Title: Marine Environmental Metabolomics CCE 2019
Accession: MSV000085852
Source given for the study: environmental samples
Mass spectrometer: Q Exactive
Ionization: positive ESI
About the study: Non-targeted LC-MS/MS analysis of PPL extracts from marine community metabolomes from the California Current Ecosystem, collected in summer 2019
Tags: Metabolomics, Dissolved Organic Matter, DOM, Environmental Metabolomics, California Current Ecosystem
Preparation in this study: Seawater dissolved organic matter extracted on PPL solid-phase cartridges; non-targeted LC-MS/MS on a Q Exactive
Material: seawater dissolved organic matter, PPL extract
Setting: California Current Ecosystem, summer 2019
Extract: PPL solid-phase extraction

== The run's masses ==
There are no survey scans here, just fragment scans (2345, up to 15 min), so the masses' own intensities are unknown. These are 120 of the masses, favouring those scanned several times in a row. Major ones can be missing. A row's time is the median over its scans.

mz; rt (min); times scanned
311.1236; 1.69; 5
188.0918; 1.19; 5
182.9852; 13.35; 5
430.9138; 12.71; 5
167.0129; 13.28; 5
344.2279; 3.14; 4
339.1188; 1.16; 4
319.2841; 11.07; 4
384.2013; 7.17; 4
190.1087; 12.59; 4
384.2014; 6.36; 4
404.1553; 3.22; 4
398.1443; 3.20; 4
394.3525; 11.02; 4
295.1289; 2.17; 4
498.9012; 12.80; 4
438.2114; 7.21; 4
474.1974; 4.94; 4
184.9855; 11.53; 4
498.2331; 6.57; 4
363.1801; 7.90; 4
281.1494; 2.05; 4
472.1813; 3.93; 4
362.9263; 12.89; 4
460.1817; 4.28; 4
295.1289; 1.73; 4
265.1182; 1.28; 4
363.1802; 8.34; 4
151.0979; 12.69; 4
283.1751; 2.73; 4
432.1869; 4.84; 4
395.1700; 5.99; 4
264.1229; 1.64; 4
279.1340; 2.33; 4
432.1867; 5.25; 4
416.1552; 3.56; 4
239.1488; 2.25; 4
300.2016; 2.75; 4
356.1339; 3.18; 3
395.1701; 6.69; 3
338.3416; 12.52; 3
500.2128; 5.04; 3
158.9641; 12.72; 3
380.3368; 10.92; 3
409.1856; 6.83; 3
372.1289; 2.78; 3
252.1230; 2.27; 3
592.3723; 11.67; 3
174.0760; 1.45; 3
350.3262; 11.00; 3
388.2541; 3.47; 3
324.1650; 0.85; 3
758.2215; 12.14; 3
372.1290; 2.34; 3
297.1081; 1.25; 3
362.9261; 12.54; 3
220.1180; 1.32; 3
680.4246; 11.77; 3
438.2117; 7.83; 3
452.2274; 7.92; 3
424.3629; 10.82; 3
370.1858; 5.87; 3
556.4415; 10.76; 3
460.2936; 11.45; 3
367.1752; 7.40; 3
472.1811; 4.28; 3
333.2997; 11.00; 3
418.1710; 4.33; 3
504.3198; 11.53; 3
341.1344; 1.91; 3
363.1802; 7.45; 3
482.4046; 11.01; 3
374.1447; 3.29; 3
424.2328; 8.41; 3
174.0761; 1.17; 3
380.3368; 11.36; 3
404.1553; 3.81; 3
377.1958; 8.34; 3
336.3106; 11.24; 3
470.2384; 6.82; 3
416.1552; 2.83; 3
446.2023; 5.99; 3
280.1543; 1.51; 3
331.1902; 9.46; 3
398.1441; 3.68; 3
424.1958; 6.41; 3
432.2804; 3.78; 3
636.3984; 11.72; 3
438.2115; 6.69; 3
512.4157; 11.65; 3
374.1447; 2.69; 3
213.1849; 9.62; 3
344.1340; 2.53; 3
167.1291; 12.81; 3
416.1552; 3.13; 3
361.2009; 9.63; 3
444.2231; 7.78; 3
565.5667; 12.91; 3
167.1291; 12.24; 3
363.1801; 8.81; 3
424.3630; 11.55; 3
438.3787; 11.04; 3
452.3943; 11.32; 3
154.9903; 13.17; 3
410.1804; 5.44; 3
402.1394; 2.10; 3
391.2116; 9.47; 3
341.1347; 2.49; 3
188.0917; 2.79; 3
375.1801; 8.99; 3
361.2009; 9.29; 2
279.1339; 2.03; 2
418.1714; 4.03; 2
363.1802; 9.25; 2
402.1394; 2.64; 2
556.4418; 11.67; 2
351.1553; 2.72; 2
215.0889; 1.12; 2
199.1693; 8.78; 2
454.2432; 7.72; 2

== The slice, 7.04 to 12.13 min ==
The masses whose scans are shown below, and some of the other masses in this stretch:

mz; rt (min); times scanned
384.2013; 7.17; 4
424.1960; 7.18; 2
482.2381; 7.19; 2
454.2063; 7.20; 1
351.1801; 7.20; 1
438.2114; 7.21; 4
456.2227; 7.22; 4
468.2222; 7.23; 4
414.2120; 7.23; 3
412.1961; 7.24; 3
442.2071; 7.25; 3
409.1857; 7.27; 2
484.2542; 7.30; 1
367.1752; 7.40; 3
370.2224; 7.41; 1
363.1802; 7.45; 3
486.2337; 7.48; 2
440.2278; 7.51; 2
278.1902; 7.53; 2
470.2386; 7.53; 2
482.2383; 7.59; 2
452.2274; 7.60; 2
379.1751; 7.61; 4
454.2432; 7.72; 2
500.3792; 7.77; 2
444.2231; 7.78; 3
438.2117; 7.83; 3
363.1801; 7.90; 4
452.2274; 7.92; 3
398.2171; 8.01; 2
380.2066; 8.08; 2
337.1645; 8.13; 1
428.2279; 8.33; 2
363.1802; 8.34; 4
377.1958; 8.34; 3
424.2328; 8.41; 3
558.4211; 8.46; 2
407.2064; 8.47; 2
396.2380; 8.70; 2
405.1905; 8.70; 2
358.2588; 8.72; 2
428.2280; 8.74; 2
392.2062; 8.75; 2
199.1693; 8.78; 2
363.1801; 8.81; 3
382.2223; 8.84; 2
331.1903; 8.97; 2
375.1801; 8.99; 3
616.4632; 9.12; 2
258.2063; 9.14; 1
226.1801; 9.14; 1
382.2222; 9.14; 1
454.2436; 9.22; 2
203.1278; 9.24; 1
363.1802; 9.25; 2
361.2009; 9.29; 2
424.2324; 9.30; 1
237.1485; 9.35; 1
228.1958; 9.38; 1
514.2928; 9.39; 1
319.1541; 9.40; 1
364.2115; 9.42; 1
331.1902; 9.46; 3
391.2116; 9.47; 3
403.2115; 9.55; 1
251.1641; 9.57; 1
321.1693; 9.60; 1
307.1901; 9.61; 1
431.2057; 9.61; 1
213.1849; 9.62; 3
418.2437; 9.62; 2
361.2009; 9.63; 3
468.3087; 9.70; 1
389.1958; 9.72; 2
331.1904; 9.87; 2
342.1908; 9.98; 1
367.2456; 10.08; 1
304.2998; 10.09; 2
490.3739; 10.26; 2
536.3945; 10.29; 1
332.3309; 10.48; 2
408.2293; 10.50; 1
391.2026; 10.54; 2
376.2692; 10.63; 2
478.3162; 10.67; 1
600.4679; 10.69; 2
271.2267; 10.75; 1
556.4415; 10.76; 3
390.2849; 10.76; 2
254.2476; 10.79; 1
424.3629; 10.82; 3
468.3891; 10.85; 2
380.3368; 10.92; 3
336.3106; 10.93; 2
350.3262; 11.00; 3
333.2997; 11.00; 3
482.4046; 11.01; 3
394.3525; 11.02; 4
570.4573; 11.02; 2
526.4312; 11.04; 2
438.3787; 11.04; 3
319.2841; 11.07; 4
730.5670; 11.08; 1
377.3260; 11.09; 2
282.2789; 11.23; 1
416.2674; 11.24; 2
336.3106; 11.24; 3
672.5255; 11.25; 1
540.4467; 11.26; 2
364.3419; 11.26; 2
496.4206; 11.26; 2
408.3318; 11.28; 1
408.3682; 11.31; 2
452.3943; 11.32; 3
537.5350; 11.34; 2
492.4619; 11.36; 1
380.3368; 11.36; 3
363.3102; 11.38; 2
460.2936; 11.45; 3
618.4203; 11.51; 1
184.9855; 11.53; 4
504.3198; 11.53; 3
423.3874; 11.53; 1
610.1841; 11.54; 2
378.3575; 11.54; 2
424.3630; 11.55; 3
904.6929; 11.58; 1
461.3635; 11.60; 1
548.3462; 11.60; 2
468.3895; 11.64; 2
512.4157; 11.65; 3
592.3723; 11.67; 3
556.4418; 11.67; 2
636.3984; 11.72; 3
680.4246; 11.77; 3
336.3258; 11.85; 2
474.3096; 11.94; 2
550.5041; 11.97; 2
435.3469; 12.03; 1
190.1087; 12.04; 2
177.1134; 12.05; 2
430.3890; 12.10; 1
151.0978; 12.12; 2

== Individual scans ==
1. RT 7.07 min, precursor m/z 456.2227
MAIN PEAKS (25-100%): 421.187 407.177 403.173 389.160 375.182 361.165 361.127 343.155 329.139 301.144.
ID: Ion C22H34NO9+, likely [M+NH4]+ of C22H30O9; structure open.

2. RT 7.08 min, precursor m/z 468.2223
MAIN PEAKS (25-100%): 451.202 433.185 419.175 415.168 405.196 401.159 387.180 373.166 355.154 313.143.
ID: Ion C23H34NO9+, likely [M+NH4]+ of C23H30O9; structure open.

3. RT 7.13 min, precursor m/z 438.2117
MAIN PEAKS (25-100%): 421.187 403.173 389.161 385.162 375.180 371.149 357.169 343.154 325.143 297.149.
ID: Ion C22H32NO8+, likely [M+NH4]+ of C22H28O8; structure open.

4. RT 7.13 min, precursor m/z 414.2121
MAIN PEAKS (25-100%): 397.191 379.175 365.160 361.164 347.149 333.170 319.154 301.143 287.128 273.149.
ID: Ion C20H32NO8+, likely [M+NH4]+ of C20H28O8; structure open.

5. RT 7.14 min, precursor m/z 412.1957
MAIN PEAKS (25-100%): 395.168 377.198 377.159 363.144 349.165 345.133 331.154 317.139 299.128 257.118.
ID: Ion C20H30NO8+, likely [M+NH4]+ of C20H26O8; structure open.

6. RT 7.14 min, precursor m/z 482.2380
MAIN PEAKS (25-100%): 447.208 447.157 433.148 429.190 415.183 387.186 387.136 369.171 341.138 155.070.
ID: Composition C24H36NO9+; not identified further.

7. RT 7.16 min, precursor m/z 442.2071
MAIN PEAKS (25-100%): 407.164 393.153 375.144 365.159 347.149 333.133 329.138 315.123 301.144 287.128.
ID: Ion C21H32NO9+, likely [M+NH4]+ of C21H28O9; structure open.

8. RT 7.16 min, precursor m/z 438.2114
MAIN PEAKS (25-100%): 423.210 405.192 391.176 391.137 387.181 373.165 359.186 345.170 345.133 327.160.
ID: Ion formula probably C22H32NO8+.

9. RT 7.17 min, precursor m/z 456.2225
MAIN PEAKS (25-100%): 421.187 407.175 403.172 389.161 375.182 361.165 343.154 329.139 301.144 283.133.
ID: Ion C22H34NO9+, likely [M+NH4]+ of C22H30O9; structure open.

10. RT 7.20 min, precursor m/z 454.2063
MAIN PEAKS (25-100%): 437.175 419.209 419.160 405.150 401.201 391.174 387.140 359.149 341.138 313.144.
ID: Composition C22H32NO9+; not identified further. This scan alone may not settle the call.

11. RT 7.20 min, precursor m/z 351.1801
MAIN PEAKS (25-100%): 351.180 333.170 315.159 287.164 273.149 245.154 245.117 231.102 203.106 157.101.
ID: Ion C19H27O6+, likely [M+H]+ of C19H26O6; structure open. (p = 0.90).
Peak assignments:
157.101 C12H13+
231.102 C14H15O3+
245.154 C16H21O2+
273.149 C17H21O3+
287.164 C18H23O3+
351.180 precursor

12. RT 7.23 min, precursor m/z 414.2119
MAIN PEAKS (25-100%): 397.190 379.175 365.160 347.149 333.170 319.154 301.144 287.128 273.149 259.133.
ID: Ion C20H32NO8+, likely [M+NH4]+ of C20H28O8; structure open.

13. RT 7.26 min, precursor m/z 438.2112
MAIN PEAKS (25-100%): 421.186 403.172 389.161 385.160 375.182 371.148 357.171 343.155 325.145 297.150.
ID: Composition C22H32NO8+; not identified further. (p = 1.00). Class: Prenol lipids.
Peak assignments:
297.150 C19H21O3+
325.145 C20H21O4+
343.155 C20H23O5+
357.171 C21H25O5+
375.182 C21H27O6+
389.161 C21H25O7+

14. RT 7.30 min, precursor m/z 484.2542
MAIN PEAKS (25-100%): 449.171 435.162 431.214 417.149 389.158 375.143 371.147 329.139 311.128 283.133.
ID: Composition C24H38NO9+; not identified further. This scan alone may not settle the call. Much of the strong signal is not assigned to this ion.

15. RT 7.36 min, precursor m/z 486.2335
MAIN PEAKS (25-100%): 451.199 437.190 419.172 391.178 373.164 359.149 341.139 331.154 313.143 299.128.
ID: Ion C23H36NO10+, likely [M+NH4]+ of C23H32O10; structure open.

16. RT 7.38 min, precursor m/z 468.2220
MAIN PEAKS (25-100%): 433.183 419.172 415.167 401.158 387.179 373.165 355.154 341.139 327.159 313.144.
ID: Ion C23H34NO9+, likely [M+NH4]+ of C23H30O9; structure open.

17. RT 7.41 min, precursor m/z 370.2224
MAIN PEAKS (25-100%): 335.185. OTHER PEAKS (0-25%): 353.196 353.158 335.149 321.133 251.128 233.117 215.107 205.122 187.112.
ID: Ion C19H32NO6+, likely [M+NH4]+ of C19H28O6; structure open.

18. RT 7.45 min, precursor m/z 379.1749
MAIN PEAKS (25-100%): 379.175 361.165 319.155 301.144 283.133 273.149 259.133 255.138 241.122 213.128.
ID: Ion C20H27O7+, likely [M+H]+ of C20H26O7; structure open. (p = 0.89).
Peak assignments:
213.128 C15H17O+
241.122 C16H17O2+
259.133 C16H19O3+
273.149 C17H21O3+
283.133 C18H19O3+
301.144 C18H21O4+
319.155 C18H23O5+
361.165 C20H25O6+
379.175 precursor

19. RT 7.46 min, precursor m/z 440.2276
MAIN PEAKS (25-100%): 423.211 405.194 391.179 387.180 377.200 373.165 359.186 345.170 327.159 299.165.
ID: Ion C22H34NO8+, likely [M+NH4]+ of C22H30O8; structure open.

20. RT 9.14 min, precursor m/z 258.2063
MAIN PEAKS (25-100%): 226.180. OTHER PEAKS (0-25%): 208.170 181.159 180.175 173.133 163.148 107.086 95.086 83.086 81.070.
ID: Ion C14H28NO3+, likely [M+H]+ of C14H27NO3; structure open. (p = 0.99). Class: Fatty Acyls.
Ranked candidates for C14H27NO3 [M+H]+:
COC(=O)CCCCCCCCCCCC(N)=O (in silico): 0.09
14-amino-14-oxotetradecanoic acid, NC(=O)CCCCCCCCCCCCC(=O)O (in silico): 0.03
other: 0.88
Peak assignments:
81.070 C6H9+
83.086 C6H11+
95.086 C7H11+
107.086 C8H11+
163.148 C12H19+
173.133 C13H17+
180.175 C12H22N+
181.159 C12H21O+
208.170 C13H22NO+
226.180 C13H24NO2+

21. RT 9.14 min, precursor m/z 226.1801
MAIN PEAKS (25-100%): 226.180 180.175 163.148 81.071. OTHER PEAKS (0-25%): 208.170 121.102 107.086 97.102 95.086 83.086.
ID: Composition C13H24NO2+; not identified further. (p = 1.00).
Ranked candidates:
13-amino-13-oxotridecanoic acid, NC(=O)CCCCCCCCCCCC(=O)O as [M+H-H2O]+ (in silico): 0.09
azacyclotetradecane-2,14-dione, O=C1CCCCCCCCCCCC(=O)N1 as [M+H]+: 0.03
12-(methylamino)-12-oxododecanoic acid, CNC(=O)CCCCCCCCCCC(=O)O as [M+H-H2O]+: 0.03
other: 0.85
Peak assignments:
81.071 C6H9+
83.086 C6H11+
95.086 C7H11+
97.102 C7H13+
107.086 C8H11+
121.102 C9H13+
163.148 C12H19+
180.175 C12H22N+
208.170 C13H22NO+
226.180 precursor

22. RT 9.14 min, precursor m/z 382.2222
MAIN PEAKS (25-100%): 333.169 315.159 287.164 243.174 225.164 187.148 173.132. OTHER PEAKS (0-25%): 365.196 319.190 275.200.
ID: Ion C20H32NO6+, likely [M+NH4]+ of C20H28O6; structure open. (p = 0.99).
Peak assignments:
173.132 C13H17+
187.148 C14H19+
225.164 C17H21+
243.174 C17H23O+

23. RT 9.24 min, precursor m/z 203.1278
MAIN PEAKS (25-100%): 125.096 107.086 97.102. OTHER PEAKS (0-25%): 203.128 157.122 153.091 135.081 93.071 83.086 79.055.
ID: Composition C10H19O4+; not identified further. Possibly formed in the source. (p = 1.00).
Peak assignments:
79.055 C6H7+
83.086 C6H11+
93.071 C7H9+
97.102 C7H13+
107.086 C8H11+
125.096 C8H13O+
135.081 C9H11O+
153.091 C9H13O2+
157.122 C9H17O2+
203.128 precursor

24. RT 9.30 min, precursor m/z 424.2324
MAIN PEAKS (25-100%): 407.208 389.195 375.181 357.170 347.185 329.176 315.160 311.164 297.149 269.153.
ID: Ion C22H34NO7+, likely [M+NH4]+ of C22H30O7; structure open. (p = 0.94).
Peak assignments:
297.149 C19H21O3+
311.164 C20H23O3+
315.160 C19H23O4+
329.176 C20H25O4+
357.170 C21H25O5+
375.181 C21H27O6+
407.208 C22H31O7+

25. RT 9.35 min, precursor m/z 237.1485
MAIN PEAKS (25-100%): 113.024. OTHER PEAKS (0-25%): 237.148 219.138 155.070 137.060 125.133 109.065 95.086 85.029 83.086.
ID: Composition C14H21O3+; not identified further. (p = 1.00).
Peak assignments:
83.086 C6H11+
85.029 C4H5O2+
95.086 C7H11+
109.065 C7H9O+
113.024 C5H5O3+
125.133 C9H17+
137.060 C8H9O2+
155.070 C8H11O3+
237.148 precursor

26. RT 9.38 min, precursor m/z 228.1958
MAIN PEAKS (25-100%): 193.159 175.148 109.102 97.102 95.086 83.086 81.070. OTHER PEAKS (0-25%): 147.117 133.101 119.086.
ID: Composition C13H26NO2+; not identified further. (p = 1.00). Class: Fatty Acyls.
Peak assignments:
81.070 C6H9+
83.086 C6H11+
95.086 C7H11+
97.102 C7H13+
109.102 C8H13+
119.086 C9H11+
133.101 C10H13+
147.117 C11H15+
175.148 C13H19+
193.159 C13H21O+

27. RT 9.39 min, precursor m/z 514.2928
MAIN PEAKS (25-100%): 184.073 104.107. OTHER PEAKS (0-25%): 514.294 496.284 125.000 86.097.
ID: Fragments are those of a lysophosphatidylcholine. Mass fits LPC 18:5, C26H44NO7P, as [M+H]+. The chain is known only by its carbons and double bonds.
Peak assignments:
86.097 C5H12N+
104.107 C5H14NO+
125.000 C2H6O4P+
184.073 C5H15NO4P+
496.284 C26H43NO6P+
514.294 precursor

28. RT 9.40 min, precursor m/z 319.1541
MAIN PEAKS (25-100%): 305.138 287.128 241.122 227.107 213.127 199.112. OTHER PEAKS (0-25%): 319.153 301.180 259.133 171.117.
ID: Composition C18H23O5+; not identified further. (p = 1.00).
Peak assignments:
171.117 C13H15+
199.112 C14H15O+
213.127 C15H17O+
227.107 C15H15O2+
241.122 C16H17O2+
259.133 C16H19O3+
287.128 C17H19O4+
319.153 precursor

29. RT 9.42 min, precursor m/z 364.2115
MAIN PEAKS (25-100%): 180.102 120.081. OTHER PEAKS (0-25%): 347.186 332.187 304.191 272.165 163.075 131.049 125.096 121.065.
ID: Ion C20H30NO5+, likely [M+H]+ of C20H29NO5; structure open. (p = 0.99). Class: Carboxylic acids and derivatives.
Peak assignments:
120.081 C8H10N+
121.065 C8H9O+
125.096 C8H13O+
131.049 C9H7O+
163.075 C10H11O2+
180.102 C10H14NO2+
272.165 C17H22NO2+
332.187 C19H26NO4+
347.186 C20H27O5+

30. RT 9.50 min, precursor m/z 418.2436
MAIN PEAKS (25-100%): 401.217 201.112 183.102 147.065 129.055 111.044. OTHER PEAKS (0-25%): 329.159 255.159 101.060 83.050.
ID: Composition C20H36NO8+; not identified further. (p = 1.00).
Peak assignments:
83.050 C5H7O+
101.060 C5H9O2+
111.044 C6H7O2+
129.055 C6H9O3+
147.065 C6H11O4+
183.102 C10H15O3+
201.112 C10H17O4+

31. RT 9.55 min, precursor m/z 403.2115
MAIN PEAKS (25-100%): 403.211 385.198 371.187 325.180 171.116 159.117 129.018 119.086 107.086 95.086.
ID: Composition C23H31O6+; not identified further. (p = 0.99).
Peak assignments:
95.086 C7H11+
107.086 C8H11+
119.086 C9H11+
129.018 C5H5O4+
159.117 C12H15+
325.180 C21H25O3+
371.187 C22H27O5+
403.211 precursor

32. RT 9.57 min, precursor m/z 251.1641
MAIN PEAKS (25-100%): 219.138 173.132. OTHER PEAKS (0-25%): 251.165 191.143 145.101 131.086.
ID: Ion C15H23O3+, likely [M+H]+ of C15H22O3; structure open. (p = 0.96).
Ranked candidates for C15H22O3 [M+H]+:
C=C1C2CCC(C)(C)C1CCC(=O)C2C(=O)OC: 0.06
3-(2-adamantyl)-2-(methoxymethyl)prop-2-enoic acid, COCC(=CC1C2CC3CC(C2)CC1C3)C(=O)O: 0.04
other: 0.90
Peak assignments:
131.086 C10H11+
145.101 C11H13+
173.132 C13H17+
191.143 C13H19O+
219.138 C14H19O2+
251.165 precursor

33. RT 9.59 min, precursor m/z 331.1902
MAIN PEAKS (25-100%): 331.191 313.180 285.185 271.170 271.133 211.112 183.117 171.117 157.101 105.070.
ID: Composition C20H27O4+; not identified further. (p = 1.00).
Peak assignments:
105.070 C8H9+
157.101 C12H13+
171.117 C13H15+
183.117 C14H15+
211.112 C15H15O+
271.133 C17H19O3+
271.170 C18H23O2+
285.185 C19H25O2+
313.180 C20H25O3+
331.191 precursor

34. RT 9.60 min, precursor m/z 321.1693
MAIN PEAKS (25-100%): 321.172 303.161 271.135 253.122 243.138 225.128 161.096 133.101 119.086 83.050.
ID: Ion C18H25O5+, likely [M+H]+ of C18H24O5; structure open. (p = 0.86).
Peak assignments:
83.050 C5H7O+
119.086 C9H11+
133.101 C10H13+
161.096 C11H13O+
225.128 C16H17O+
243.138 C16H19O2+
253.122 C17H17O2+
271.135 C17H19O3+
303.161 C18H23O4+
321.172 precursor

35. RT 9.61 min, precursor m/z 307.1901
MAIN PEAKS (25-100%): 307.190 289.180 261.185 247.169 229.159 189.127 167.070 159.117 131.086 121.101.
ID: Composition C18H27O4+; not identified further. (p = 1.00).
Peak assignments:
121.101 C9H13+
131.086 C10H11+
159.117 C12H15+
167.070 C9H11O3+
189.127 C13H17O+
229.159 C16H21O+
247.169 C16H23O2+
261.185 C17H25O2+
307.190 precursor

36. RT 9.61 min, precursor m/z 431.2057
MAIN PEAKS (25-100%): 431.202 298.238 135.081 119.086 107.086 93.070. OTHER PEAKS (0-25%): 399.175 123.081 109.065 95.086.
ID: Fragments with one fitting formula: 135.081 C9H11O+, 123.081 C8H11O+, 119.086 C9H11+, 109.065 C7H9O+, 107.086 C8H11+, 95.086 C7H11+, 93.070 C7H9+.

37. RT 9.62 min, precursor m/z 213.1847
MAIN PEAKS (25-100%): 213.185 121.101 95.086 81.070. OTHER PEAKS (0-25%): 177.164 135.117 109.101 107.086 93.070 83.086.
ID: Ion C13H25O2+, likely [M+H]+ of C13H24O2; structure open. (p = 0.91).
Peak assignments:
81.070 C6H9+
83.086 C6H11+
93.070 C7H9+
95.086 C7H11+
107.086 C8H11+
109.101 C8H13+
135.117 C10H15+
177.164 C13H21+
213.185 precursor

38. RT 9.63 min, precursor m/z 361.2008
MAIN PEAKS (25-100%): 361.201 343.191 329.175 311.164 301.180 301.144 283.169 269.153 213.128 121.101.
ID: Composition C21H29O5+; not identified further. (p = 0.99).
Peak assignments:
121.101 C9H13+
213.128 C15H17O+
301.144 C18H21O4+
301.180 C19H25O3+
311.164 C20H23O3+
329.175 C20H25O4+
343.191 C21H27O4+
361.201 precursor

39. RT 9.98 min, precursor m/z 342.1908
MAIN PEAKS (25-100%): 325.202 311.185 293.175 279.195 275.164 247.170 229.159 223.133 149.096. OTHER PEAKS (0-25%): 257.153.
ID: Ion formula probably C17H28NO6+.

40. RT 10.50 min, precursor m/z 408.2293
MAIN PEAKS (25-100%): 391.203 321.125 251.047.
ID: Ion C22H35NO4P+, likely [M+NH4]+ of C22H31O4P; structure open.

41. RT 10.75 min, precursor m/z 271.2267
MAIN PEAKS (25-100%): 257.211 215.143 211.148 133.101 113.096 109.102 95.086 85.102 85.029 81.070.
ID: Ion formula probably C16H31O3+. (p = 0.57).
Peak assignments:
81.070 C6H9+
85.029 C4H5O2+
85.102 C6H13+
95.086 C7H11+
109.102 C8H13+
113.096 C7H13O+
133.101 C10H13+

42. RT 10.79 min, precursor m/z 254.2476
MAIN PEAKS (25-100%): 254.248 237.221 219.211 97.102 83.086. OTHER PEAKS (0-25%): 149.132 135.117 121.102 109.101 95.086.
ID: Ion C16H32NO+, likely [M+H]+ of C16H31NO; structure open. (p = 0.73). Class: Fatty Acyls.
Peak assignments:
83.086 C6H11+
95.086 C7H11+
97.102 C7H13+
109.101 C8H13+
121.102 C9H13+
135.117 C10H15+
219.211 C16H27+
254.248 precursor

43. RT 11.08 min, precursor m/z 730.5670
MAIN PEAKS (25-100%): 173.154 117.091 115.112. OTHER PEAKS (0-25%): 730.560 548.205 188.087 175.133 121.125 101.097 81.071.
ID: Ion C37H80NO12+, likely [M+NH4]+ of C37H76O12; structure open. (p = 0.90). Class: Organooxygen compounds.
Ranked candidates for C37H76O12 [M+NH4]+:
CCCCOCC(C)OCC(C)OCC(C)OCC(C)OCC(C)OCC(C)OCC(C)OCC(C)OCC(C)OCC(C)OCC(C)O: 0.38
CCCCOC(C)COC(C)COC(C)COC(C)COC(C)COC(C)COC(C)COC(C)COC(C)COC(C)COC(C)CO: 0.13
CCCCOCCCOCCCOCCCOCCCOCCCOCCCOCCCOCCCOCCCOCCCOCCCO: 0.03
other: 0.46
Peak assignments:
81.071 C6H9+
101.097 C6H13O+
115.112 C7H15O+
117.091 C6H13O2+
173.154 C10H21O2+
175.133 C9H19O3+

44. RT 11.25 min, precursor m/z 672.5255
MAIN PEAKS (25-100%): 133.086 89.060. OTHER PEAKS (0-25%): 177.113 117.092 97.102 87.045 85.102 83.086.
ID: Tentatively CCCCCCCCCCCCCCOCCOCCOCCOCCOCCOCCOCCOCCOCCOCCO or a related isomer (C34H70O11, [M+NH4]+). (p = 0.57). Class: Organooxygen compounds.
Peak assignments:
83.086 C6H11+
85.102 C6H13+
87.045 C4H7O2+
89.060 C4H9O2+
97.102 C7H13+
117.092 C6H13O2+
133.086 C6H13O3+
177.113 C8H17O4+

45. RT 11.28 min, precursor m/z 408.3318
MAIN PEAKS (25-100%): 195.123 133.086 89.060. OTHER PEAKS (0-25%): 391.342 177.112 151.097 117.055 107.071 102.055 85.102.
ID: Tentatively 2-[2-[2-(2-dodecoxyethoxy)ethoxy]ethoxy]ethyl formate, CCCCCCCCCCCCOCCOCCOCCOCCOC=O or a related isomer (C21H42O6, [M+NH4]+). (p = 0.55). Class: Carboxylic acids and derivatives.
Peak assignments:
85.102 C6H13+
107.071 C4H11O3+
117.055 C5H9O3+
151.097 C6H15O4+
195.123 C8H19O5+

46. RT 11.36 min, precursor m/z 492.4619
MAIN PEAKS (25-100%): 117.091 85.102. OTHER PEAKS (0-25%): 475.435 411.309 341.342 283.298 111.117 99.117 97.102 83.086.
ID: Tentatively CCCCCCCCCCCCCCCCOCC(C)OCC(C)OCC(C)OCC(C)O or a related isomer (C28H58O5, [M+NH4]+). (p = 0.63). Class: Organooxygen compounds.
Peak assignments:
83.086 C6H11+
85.102 C6H13+
97.102 C7H13+
99.117 C7H15+
111.117 C8H15+
117.091 C6H13O2+

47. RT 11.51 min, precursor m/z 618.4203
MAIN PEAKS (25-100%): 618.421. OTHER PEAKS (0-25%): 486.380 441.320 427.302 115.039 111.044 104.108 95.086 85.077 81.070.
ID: Precursor loses C5H8O4 to 486.380. Fragments with one fitting formula: 115.039 C5H7O3+, 111.044 C6H7O2+, 104.108 C5H14NO+, 95.086 C7H11+, 85.077 C4H9N2+, 81.070 C6H9+.

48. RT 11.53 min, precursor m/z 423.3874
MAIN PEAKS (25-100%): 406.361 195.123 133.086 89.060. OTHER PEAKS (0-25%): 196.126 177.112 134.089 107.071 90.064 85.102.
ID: Ion C23H52NO5+, likely [M+NH4]+ of C23H48O5; structure open. What was isolated is the M+1 isotope of that ion. (p = 0.84)

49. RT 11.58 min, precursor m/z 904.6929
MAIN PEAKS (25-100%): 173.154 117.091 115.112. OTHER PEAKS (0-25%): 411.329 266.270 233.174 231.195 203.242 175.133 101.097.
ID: Ion formula probably C46H98NO15+. (p = 0.66).
Ranked candidates for C46H94O15 [M+NH4]+:
CCCCOCC(C)OCC(C)OCC(C)OCC(C)OCC(C)OCC(C)OCC(C)OCC(C)OCC(C)OCC(C)OCC(C)OCC(C)OCC(C)OCC(C)O: 0.43
CCCCOC(C)COC(C)COC(C)COC(C)COC(C)COC(C)COC(C)COC(C)COC(C)COC(C)COC(C)COC(C)COC(C)COC(C)CO: 0.09
other: 0.48
Peak assignments:
101.097 C6H13O+
115.112 C7H15O+
117.091 C6H13O2+
173.154 C10H21O2+
175.133 C9H19O3+
231.195 C13H27O3+

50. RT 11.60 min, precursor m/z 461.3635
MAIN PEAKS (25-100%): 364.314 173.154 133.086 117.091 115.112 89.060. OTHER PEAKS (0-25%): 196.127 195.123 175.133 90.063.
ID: Fragments with one fitting formula: 173.154 C10H21O2+, 133.086 C6H13O3+, 117.091 C6H13O2+, 89.060 C4H9O2+.

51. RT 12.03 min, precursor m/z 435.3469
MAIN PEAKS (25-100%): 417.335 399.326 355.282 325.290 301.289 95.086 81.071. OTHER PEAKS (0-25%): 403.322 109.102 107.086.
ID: Composition C27H47O4+; not identified further. (p = 1.00).
Peak assignments:
81.071 C6H9+
95.086 C7H11+
107.086 C8H11+
109.102 C8H13+
301.289 C22H37+
325.290 C24H37+
403.322 C26H43O3+

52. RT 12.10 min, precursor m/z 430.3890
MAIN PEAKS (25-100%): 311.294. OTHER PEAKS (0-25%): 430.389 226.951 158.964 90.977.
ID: Composition C25H52NO4+; not identified further. This scan alone may not settle the call.

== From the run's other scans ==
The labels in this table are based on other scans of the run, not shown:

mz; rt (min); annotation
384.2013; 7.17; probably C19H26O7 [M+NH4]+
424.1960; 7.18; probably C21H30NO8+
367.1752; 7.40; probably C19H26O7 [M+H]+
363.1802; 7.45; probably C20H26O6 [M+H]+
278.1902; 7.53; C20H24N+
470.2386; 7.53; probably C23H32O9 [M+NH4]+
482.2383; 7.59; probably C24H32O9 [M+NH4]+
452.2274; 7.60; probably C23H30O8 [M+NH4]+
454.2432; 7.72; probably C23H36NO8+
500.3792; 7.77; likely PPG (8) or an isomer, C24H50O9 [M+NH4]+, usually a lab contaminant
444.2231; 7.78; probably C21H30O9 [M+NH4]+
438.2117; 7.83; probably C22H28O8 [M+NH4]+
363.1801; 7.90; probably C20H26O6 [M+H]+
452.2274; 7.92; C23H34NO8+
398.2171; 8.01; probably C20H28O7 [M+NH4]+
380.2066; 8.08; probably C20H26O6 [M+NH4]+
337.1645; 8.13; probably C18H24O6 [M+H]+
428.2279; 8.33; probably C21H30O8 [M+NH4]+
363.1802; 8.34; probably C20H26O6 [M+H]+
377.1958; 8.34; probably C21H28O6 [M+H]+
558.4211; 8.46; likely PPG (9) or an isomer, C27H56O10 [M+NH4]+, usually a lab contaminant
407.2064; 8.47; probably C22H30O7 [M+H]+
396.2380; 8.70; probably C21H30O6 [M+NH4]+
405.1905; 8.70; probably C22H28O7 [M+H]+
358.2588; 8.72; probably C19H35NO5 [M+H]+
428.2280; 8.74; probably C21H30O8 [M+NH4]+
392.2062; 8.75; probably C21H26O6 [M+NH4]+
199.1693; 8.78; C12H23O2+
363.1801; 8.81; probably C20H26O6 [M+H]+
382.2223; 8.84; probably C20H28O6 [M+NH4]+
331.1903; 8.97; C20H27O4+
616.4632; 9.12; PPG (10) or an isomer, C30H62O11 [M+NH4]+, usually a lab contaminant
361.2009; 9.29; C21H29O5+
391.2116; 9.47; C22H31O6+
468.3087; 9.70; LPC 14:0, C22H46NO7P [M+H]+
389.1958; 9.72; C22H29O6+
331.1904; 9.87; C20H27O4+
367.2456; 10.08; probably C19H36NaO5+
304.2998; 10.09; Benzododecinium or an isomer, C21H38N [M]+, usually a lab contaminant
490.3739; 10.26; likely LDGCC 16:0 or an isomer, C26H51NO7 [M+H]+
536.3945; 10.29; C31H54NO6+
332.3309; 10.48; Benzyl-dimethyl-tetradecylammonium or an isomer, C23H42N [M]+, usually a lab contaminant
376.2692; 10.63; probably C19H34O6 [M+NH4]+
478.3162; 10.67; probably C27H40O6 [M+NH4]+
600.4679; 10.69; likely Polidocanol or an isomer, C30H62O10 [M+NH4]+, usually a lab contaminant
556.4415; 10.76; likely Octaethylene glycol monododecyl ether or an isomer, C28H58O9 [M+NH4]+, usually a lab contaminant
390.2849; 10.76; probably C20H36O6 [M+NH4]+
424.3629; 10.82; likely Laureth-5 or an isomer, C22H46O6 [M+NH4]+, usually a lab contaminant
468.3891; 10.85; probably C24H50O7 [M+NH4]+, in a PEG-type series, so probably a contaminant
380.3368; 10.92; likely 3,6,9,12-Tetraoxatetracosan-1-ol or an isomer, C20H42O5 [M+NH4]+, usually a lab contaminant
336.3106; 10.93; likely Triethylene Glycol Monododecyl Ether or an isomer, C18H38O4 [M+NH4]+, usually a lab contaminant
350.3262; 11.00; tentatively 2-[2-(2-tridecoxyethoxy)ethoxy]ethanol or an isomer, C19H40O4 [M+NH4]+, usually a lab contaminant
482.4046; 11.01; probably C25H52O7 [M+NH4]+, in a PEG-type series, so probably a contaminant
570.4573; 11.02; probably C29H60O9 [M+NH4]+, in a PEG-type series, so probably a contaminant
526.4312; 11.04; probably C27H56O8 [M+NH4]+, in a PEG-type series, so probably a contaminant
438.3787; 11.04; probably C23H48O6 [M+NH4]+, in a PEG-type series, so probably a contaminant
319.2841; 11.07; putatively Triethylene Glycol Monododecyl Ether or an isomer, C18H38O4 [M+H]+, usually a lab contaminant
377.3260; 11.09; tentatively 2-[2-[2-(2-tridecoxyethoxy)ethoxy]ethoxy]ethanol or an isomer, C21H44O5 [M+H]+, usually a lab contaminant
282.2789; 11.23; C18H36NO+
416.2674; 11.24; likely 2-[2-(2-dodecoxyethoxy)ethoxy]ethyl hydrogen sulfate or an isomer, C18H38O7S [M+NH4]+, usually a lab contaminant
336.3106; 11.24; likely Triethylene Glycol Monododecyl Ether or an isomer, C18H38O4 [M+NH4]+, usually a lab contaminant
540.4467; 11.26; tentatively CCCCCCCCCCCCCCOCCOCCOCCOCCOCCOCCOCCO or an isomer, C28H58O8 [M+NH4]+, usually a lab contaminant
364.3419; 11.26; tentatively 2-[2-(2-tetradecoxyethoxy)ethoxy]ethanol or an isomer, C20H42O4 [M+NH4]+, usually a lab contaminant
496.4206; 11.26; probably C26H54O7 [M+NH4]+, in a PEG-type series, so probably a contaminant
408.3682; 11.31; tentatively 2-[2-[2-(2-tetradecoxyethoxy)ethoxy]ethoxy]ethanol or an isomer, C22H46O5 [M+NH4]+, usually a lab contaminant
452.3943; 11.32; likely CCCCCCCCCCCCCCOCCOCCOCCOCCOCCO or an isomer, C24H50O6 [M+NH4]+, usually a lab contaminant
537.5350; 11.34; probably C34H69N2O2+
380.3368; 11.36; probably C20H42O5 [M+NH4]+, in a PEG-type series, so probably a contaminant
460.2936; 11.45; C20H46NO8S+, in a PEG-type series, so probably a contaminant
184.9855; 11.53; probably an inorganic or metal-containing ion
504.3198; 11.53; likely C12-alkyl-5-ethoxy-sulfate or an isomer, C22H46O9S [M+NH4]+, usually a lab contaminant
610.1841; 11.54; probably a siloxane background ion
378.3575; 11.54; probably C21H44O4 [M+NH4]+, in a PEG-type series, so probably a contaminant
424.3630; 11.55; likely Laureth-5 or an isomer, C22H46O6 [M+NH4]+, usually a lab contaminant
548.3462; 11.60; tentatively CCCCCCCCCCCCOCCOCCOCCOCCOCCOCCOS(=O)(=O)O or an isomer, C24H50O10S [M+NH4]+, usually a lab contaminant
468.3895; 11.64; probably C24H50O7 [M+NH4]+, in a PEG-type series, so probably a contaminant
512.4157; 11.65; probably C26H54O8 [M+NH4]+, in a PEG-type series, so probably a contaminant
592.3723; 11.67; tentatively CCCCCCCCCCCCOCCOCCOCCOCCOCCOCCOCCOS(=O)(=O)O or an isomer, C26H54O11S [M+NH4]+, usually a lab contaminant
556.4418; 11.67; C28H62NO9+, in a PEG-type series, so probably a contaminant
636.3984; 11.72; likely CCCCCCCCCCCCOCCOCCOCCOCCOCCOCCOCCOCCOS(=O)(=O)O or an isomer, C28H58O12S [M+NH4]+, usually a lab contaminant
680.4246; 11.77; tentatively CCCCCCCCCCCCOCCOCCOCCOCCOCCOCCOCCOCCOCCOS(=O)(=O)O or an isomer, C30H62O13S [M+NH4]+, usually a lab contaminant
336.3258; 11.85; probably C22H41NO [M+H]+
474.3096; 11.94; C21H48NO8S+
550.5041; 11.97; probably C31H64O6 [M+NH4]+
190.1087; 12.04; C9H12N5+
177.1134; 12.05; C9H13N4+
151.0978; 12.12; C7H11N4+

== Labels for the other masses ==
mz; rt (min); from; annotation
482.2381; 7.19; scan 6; probably C24H36NO9+
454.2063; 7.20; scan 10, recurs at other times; probably C22H32NO9+ (perhaps background, or a peak's tail)
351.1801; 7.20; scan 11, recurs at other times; probably C19H26O6 [M+H]+ (perhaps background, or a peak's tail)
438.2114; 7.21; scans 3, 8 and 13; probably C22H28O8 [M+NH4]+
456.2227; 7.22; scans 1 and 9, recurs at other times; probably C22H30O9 [M+NH4]+ (perhaps background, or a peak's tail)
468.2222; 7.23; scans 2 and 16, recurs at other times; probably C23H30O9 [M+NH4]+ (perhaps background, or a peak's tail)
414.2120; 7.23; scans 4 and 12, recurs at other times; probably C20H28O8 [M+NH4]+ (perhaps background, or a peak's tail)
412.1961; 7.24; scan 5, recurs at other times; probably C20H26O8 [M+NH4]+ (perhaps background, or a peak's tail)
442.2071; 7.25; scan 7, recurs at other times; probably C21H28O9 [M+NH4]+ (perhaps background, or a peak's tail)
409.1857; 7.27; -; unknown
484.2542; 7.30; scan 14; probably C24H38NO9+ (the spectrum may be mixed)
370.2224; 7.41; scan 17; probably C19H28O6 [M+NH4]+
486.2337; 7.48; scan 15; probably C23H32O10 [M+NH4]+
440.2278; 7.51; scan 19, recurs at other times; probably C22H30O8 [M+NH4]+ (perhaps background, or a peak's tail)
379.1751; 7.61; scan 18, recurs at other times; probably C20H26O7 [M+H]+ (perhaps background, or a peak's tail)
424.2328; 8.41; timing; probably [M+NH4]+ of the molecule that gives 407.2064 (C22H30O7)
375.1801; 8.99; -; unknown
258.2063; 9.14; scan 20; probably C14H27NO3 [M+H]+
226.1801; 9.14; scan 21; C13H24NO2+
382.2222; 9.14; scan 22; probably C20H28O6 [M+NH4]+
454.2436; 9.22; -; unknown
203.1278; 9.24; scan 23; C10H19O4+
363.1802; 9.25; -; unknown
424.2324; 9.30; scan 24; probably C22H30O7 [M+NH4]+
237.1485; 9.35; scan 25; C14H21O3+
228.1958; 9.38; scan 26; C13H26NO2+
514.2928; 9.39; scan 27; LPC 18:5, C26H44NO7P [M+H]+
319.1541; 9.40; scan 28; C18H23O5+
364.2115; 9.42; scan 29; probably C20H29NO5 [M+H]+
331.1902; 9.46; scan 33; C20H27O4+
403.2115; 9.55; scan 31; C23H31O6+
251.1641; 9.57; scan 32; probably C15H22O3 [M+H]+
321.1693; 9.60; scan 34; probably C18H24O5 [M+H]+
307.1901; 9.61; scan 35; C18H27O4+
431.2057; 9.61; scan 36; unknown
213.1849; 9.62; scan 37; probably C13H24O2 [M+H]+
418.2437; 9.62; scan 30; C20H36NO8+
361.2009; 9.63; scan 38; C21H29O5+
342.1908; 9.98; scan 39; tentatively C17H28NO6+
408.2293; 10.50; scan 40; probably C22H31O4P [M+NH4]+
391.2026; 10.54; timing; probably [M+H]+ of the molecule that gives 408.2293 (C22H31O4P)
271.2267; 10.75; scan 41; tentatively C16H31O3+
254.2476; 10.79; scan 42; probably C16H31NO [M+H]+
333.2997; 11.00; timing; probably [M+H]+ of the molecule that gives 350.3262 (tentatively 2-[2-(2-tridecoxyethoxy)ethoxy]ethanol or an isomer), usually a lab contaminant
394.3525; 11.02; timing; probably [M+NH4]+ of the molecule that gives 377.3260 (C21H44O5), usually a lab contaminant
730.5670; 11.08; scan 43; probably C37H76O12 [M+NH4]+
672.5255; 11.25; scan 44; tentatively CCCCCCCCCCCCCCOCCOCCOCCOCCOCCOCCOCCOCCOCCOCCO or an isomer, C34H70O11 [M+NH4]+, usually a lab contaminant
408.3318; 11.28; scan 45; tentatively 2-[2-[2-(2-dodecoxyethoxy)ethoxy]ethoxy]ethyl formate or an isomer, C21H42O6 [M+NH4]+, usually a lab contaminant
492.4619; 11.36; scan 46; tentatively CCCCCCCCCCCCCCCCOCC(C)OCC(C)OCC(C)OCC(C)O or an isomer, C28H58O5 [M+NH4]+, usually a lab contaminant
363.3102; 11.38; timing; probably [M+H]+ of the molecule that gives 380.3368 (C20H42O5), in a PEG-type series, so probably a contaminant
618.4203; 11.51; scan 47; unknown
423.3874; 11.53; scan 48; perhaps an isotope peak of C23H52NO5+
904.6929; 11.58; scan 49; tentatively C46H98NO15+
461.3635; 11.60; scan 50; unknown
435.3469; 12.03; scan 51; C27H47O4+
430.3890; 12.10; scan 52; probably C25H52NO4+

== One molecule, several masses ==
- At 8.47 min, 2 masses probably come from one molecule, C22H30O7: 407.2064 [M+H]+ and 424.2328 [M+NH4]+.
- At 10.50 min, 2 masses probably come from one molecule, C22H31O4P: 408.2293 [M+NH4]+ and 391.2026 [M+H]+.
- At 11.00 min, 2 masses probably come from one molecule, tentatively 2-[2-(2-tridecoxyethoxy)ethoxy]ethanol or an isomer (C19H40O4), usually a lab contaminant: 350.3262 [M+NH4]+ and 333.2997 [M+H]+.
- At 11.09 min, 2 masses probably come from one molecule, tentatively 2-[2-[2-(2-tridecoxyethoxy)ethoxy]ethoxy]ethanol or an isomer (C21H44O5), usually a lab contaminant: 377.3260 [M+H]+ and 394.3525 [M+NH4]+.
- At 11.36 min, 2 masses probably come from one molecule, C20H42O5, in a PEG-type series, so probably a contaminant: 380.3368 [M+NH4]+ and 363.3102 [M+H]+.